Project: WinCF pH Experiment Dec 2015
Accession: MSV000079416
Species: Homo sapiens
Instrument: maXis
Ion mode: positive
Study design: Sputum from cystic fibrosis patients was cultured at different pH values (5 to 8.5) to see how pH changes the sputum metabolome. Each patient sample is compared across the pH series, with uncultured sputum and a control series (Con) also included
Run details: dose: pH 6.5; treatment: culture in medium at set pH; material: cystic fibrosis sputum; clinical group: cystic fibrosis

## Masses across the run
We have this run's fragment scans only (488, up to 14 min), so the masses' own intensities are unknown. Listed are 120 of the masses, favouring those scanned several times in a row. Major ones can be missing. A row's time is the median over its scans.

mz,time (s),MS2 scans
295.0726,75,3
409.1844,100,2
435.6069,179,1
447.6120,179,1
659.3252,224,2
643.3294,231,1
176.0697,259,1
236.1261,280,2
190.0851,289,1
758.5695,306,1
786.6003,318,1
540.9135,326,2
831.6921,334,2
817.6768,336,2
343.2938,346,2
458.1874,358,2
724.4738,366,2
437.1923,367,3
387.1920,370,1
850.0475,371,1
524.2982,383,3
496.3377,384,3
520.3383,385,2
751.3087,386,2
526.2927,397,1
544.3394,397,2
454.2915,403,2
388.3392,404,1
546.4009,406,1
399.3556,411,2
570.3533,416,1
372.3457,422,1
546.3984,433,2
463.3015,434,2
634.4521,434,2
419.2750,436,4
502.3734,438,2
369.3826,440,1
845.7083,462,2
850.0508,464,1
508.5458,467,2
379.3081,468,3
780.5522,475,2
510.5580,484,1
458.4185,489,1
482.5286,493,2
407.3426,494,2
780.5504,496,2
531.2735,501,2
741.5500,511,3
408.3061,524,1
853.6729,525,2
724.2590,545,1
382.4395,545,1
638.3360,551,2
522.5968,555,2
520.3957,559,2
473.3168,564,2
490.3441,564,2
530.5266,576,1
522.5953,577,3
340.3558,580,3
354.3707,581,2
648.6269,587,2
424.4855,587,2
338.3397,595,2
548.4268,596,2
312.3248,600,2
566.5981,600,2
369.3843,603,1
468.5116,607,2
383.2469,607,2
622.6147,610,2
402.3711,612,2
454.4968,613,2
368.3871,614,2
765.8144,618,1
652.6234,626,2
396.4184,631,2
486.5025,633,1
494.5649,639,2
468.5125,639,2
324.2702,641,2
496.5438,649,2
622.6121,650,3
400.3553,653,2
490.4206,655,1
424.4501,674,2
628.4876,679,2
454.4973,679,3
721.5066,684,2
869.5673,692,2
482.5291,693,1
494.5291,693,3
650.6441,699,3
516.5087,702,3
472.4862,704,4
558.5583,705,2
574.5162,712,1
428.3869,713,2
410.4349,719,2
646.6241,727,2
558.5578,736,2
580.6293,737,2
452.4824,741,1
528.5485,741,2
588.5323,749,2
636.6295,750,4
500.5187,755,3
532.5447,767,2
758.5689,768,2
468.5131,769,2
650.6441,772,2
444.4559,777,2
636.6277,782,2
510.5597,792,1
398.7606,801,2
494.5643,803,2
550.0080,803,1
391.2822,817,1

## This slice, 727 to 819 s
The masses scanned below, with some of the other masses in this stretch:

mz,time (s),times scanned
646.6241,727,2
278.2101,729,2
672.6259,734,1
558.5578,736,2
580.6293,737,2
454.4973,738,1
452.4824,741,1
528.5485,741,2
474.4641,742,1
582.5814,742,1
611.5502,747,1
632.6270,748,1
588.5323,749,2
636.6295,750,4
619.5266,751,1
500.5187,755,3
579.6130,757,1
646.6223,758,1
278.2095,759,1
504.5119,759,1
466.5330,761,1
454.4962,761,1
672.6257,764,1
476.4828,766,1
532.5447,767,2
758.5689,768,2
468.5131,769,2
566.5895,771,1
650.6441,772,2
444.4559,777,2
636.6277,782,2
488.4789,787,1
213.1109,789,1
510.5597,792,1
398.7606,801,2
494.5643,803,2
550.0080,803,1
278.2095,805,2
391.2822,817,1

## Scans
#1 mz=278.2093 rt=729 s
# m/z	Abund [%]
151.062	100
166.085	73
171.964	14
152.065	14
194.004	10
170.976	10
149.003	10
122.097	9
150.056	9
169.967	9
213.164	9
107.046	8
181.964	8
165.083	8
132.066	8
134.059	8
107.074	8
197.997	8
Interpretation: [M+H]+ of C17H27NO2; probably 2-Ethylhexyl 4-(dimethylamino)benzoate, CCCCC(CC)COC(=O)c1ccc(N(C)C)cc1 or a near isomer. Estimated probability 0.77.
Peaks: 134.059 C8H8NO+; 151.062 C8H9NO2+•; 166.085 C9H12NO2+; 213.164 C16H21+
Structure candidates for C17H27NO2 [M+H]+, most likely first: 2-Ethylhexyl 4-(dimethylamino)benzoate, CCCCC(CC)COC(=O)c1ccc(N(C)C)cc1, p=24%; octyl 4-(dimethylamino)benzoate, CCCCCCCCOC(=O)c1ccc(N(C)C)cc1, p=5%; Terbucarb, CNC(=O)Oc1c(C(C)(C)C)cc(C)cc1C(C)(C)C, p=4%; not listed, p=67%

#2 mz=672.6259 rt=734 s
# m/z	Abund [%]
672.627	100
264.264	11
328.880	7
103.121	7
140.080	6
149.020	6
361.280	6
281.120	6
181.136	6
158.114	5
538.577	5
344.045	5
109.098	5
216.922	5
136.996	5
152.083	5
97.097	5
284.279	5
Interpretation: Tentative composition C42H83NNaO3+. This ion alone may not settle the call.

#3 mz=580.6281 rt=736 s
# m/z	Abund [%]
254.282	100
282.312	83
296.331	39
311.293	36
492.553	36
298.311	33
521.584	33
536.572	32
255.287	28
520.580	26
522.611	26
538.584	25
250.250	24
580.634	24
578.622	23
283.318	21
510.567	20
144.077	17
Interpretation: Neutral losses: C3H6 to 538.584.

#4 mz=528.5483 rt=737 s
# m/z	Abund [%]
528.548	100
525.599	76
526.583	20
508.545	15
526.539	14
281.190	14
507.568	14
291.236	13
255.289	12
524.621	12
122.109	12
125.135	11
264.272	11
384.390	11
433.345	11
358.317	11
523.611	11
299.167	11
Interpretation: Neutral losses: HF to 508.545.

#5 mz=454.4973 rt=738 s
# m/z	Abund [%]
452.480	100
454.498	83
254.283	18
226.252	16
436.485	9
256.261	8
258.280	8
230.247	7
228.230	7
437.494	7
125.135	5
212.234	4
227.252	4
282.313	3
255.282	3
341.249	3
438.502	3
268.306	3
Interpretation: Ion C30H64NO+, likely [M+H]+ of C30H63NO; structure open.

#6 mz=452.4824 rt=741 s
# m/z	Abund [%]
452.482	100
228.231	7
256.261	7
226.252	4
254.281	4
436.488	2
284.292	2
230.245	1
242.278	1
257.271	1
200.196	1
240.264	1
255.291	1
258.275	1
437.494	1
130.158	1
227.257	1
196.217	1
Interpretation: Tentative composition C30H62NO+. This scan alone may not settle the call. Estimated probability 0.66.
Peaks: 130.158 C8H20N+; 226.252 C15H32N+; 228.231 C14H30NO+; 256.261 C16H34NO+; 284.292 C18H38NO+; 452.482 precursor
Structure candidates for C30H61NO [M+H]+, most likely first: N-hexadecyltetradecanamide, CCCCCCCCCCCCCCCCNC(=O)CCCCCCCCCCCCC, p=24%; N-tetradecylhexadecanamide, CCCCCCCCCCCCCCCC(=O)NCCCCCCCCCCCCCC, p=13%; N-octadecyldodecanamide, CCCCCCCCCCCCCCCCCCNC(=O)CCCCCCCCCCC, p=5%; not listed, p=58%

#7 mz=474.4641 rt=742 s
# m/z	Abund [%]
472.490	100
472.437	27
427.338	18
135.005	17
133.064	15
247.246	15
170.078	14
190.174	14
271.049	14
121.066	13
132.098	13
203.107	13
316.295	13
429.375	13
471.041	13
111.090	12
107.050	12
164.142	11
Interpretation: Fragments with one fitting formula: 164.142 C11H18N+, 107.050 C7H7O+.

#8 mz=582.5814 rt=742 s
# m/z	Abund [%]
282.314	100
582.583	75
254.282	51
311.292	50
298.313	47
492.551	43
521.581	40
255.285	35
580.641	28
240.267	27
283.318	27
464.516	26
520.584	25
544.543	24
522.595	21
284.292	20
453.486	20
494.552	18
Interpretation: Tentative formulas, best first: C37H76NO3+ 0.51. Top candidate: [M+H]+ of C37H75NO3. If C37H76NO3+: peaks explained: 492.551 C34H70N+, 464.516 C32H66N+, 311.292 C20H39O2+, 284.292 C18H38NO+, 282.314 C19H40N+, 254.282 C17H36N+, 240.267 C16H34N+.

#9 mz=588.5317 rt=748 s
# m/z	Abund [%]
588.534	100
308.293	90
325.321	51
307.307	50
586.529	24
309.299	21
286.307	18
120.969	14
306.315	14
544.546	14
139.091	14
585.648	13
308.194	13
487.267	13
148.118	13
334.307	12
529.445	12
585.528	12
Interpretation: Tentative composition C38H70NO3+.

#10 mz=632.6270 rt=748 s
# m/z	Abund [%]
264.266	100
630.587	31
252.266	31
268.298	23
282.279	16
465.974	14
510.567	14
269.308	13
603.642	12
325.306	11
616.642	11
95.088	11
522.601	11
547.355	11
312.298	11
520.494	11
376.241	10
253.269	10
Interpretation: [M+H-H2O]+ of Cer 18:1;O2/24:0, C42H83NO3 (rule-based lipid annotation).
Peaks: 252.266 C17H34N+; 264.266 C18H34N+; 268.298 C18H38N+; 282.279 C18H36NO+

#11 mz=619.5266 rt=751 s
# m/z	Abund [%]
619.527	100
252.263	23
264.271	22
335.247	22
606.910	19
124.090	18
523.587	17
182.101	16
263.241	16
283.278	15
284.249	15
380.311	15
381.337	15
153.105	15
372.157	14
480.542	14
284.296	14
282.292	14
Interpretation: Tentative composition C39H71O5+. This scan alone may not settle the call. Some main peaks are unassigned, so the spectrum may be mixed.

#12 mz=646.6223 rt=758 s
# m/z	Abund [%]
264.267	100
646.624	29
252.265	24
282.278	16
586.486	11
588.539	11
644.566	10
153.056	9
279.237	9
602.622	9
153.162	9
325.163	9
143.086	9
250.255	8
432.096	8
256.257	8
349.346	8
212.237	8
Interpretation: Not annotated.

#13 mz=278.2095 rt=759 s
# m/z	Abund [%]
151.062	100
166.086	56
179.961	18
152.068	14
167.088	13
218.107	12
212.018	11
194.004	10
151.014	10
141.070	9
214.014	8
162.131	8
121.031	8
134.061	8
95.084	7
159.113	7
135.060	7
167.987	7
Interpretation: [M+H]+ of C17H27NO2; probably 2-Ethylhexyl 4-(dimethylamino)benzoate, CCCCC(CC)COC(=O)c1ccc(N(C)C)cc1 or a near isomer. Estimated probability 0.77.
Peaks: 95.084 C7H11+; 141.070 C11H9+; 151.062 C8H9NO2+•; 166.086 C9H12NO2+
Structure candidates for C17H27NO2 [M+H]+, most likely first: 2-Ethylhexyl 4-(dimethylamino)benzoate, CCCCC(CC)COC(=O)c1ccc(N(C)C)cc1, p=32%; Terbucarb, CNC(=O)Oc1c(C(C)(C)C)cc(C)cc1C(C)(C)C, p=7%; octyl 4-(dimethylamino)benzoate, CCCCCCCCOC(=O)c1ccc(N(C)C)cc1, p=3%; not listed, p=58%

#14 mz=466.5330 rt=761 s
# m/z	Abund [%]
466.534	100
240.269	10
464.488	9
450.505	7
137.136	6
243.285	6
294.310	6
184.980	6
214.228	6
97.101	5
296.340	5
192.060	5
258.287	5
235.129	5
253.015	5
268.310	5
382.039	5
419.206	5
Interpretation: Tentative composition C32H68N+.

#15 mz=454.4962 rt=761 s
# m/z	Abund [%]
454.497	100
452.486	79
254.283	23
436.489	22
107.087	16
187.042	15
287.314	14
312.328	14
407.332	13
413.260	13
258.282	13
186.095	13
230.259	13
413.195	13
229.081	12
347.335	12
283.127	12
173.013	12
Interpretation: Tentative composition C30H64NO+. This scan alone may not settle the call.

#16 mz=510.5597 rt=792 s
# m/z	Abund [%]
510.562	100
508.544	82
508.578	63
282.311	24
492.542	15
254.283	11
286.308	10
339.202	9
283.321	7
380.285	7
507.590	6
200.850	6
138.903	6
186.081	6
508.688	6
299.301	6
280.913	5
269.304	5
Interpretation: Tentative composition C34H72NO+. This scan alone may not settle the call.

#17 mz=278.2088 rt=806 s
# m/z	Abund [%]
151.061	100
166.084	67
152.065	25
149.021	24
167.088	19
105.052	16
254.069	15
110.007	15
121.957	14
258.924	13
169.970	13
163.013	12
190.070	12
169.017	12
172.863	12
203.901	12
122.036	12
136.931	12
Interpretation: [M+H]+ of C17H27NO2; best candidate, uncertain: 2-Ethylhexyl 4-(dimethylamino)benzoate, CCCCC(CC)COC(=O)c1ccc(N(C)C)cc1. Some main peaks are unassigned, so the spectrum may be mixed.

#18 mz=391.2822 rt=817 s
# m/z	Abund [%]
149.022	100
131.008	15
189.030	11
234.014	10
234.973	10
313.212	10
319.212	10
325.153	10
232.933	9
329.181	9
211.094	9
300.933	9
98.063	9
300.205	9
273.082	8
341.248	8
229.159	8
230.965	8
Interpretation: The ion is C24H39O4+. Estimated probability 0.98.
Peaks: 149.022 C8H5O3+; 229.159 C16H21O+; 341.248 C23H33O2+

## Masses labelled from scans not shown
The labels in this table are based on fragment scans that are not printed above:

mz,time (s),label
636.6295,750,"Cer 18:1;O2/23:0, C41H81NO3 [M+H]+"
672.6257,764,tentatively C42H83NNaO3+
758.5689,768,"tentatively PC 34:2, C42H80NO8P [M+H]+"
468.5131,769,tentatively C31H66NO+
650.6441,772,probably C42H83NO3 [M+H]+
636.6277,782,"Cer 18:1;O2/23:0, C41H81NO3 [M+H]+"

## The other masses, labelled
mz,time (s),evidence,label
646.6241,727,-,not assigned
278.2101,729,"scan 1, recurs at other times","likely 2-Ethylhexyl 4-(dimethylamino)benzoate or an isomer, C17H27NO2 [M+H]+ (perhaps background, or a peak's tail)"
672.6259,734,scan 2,tentatively C42H83NNaO3+
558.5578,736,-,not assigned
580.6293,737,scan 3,not assigned
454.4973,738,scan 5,probably C30H63NO [M+H]+
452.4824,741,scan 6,tentatively C30H62NO+
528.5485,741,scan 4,not assigned
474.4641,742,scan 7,not assigned
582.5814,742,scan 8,not assigned
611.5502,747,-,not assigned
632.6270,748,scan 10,"Cer 18:1;O2/24:0, C42H83NO3 [M+H-H2O]+"
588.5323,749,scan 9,tentatively C38H70NO3+
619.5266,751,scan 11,tentatively C39H71O5+ (the spectrum may be mixed)
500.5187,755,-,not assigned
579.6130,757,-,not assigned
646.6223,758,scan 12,not assigned
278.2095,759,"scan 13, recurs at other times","likely 2-Ethylhexyl 4-(dimethylamino)benzoate or an isomer, C17H27NO2 [M+H]+ (perhaps background, or a peak's tail)"
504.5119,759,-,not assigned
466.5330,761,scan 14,tentatively C32H68N+
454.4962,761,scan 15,tentatively C30H64NO+
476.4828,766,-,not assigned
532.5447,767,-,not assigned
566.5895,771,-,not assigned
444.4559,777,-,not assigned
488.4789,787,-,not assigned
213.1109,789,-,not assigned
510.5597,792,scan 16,tentatively C34H72NO+
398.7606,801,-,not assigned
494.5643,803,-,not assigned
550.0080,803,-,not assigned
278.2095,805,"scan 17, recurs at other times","tentatively 2-Ethylhexyl 4-(dimethylamino)benzoate, C17H27NO2 [M+H]+ (the spectrum may be mixed) (perhaps background, or a peak's tail)"
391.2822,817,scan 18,C24H39O4+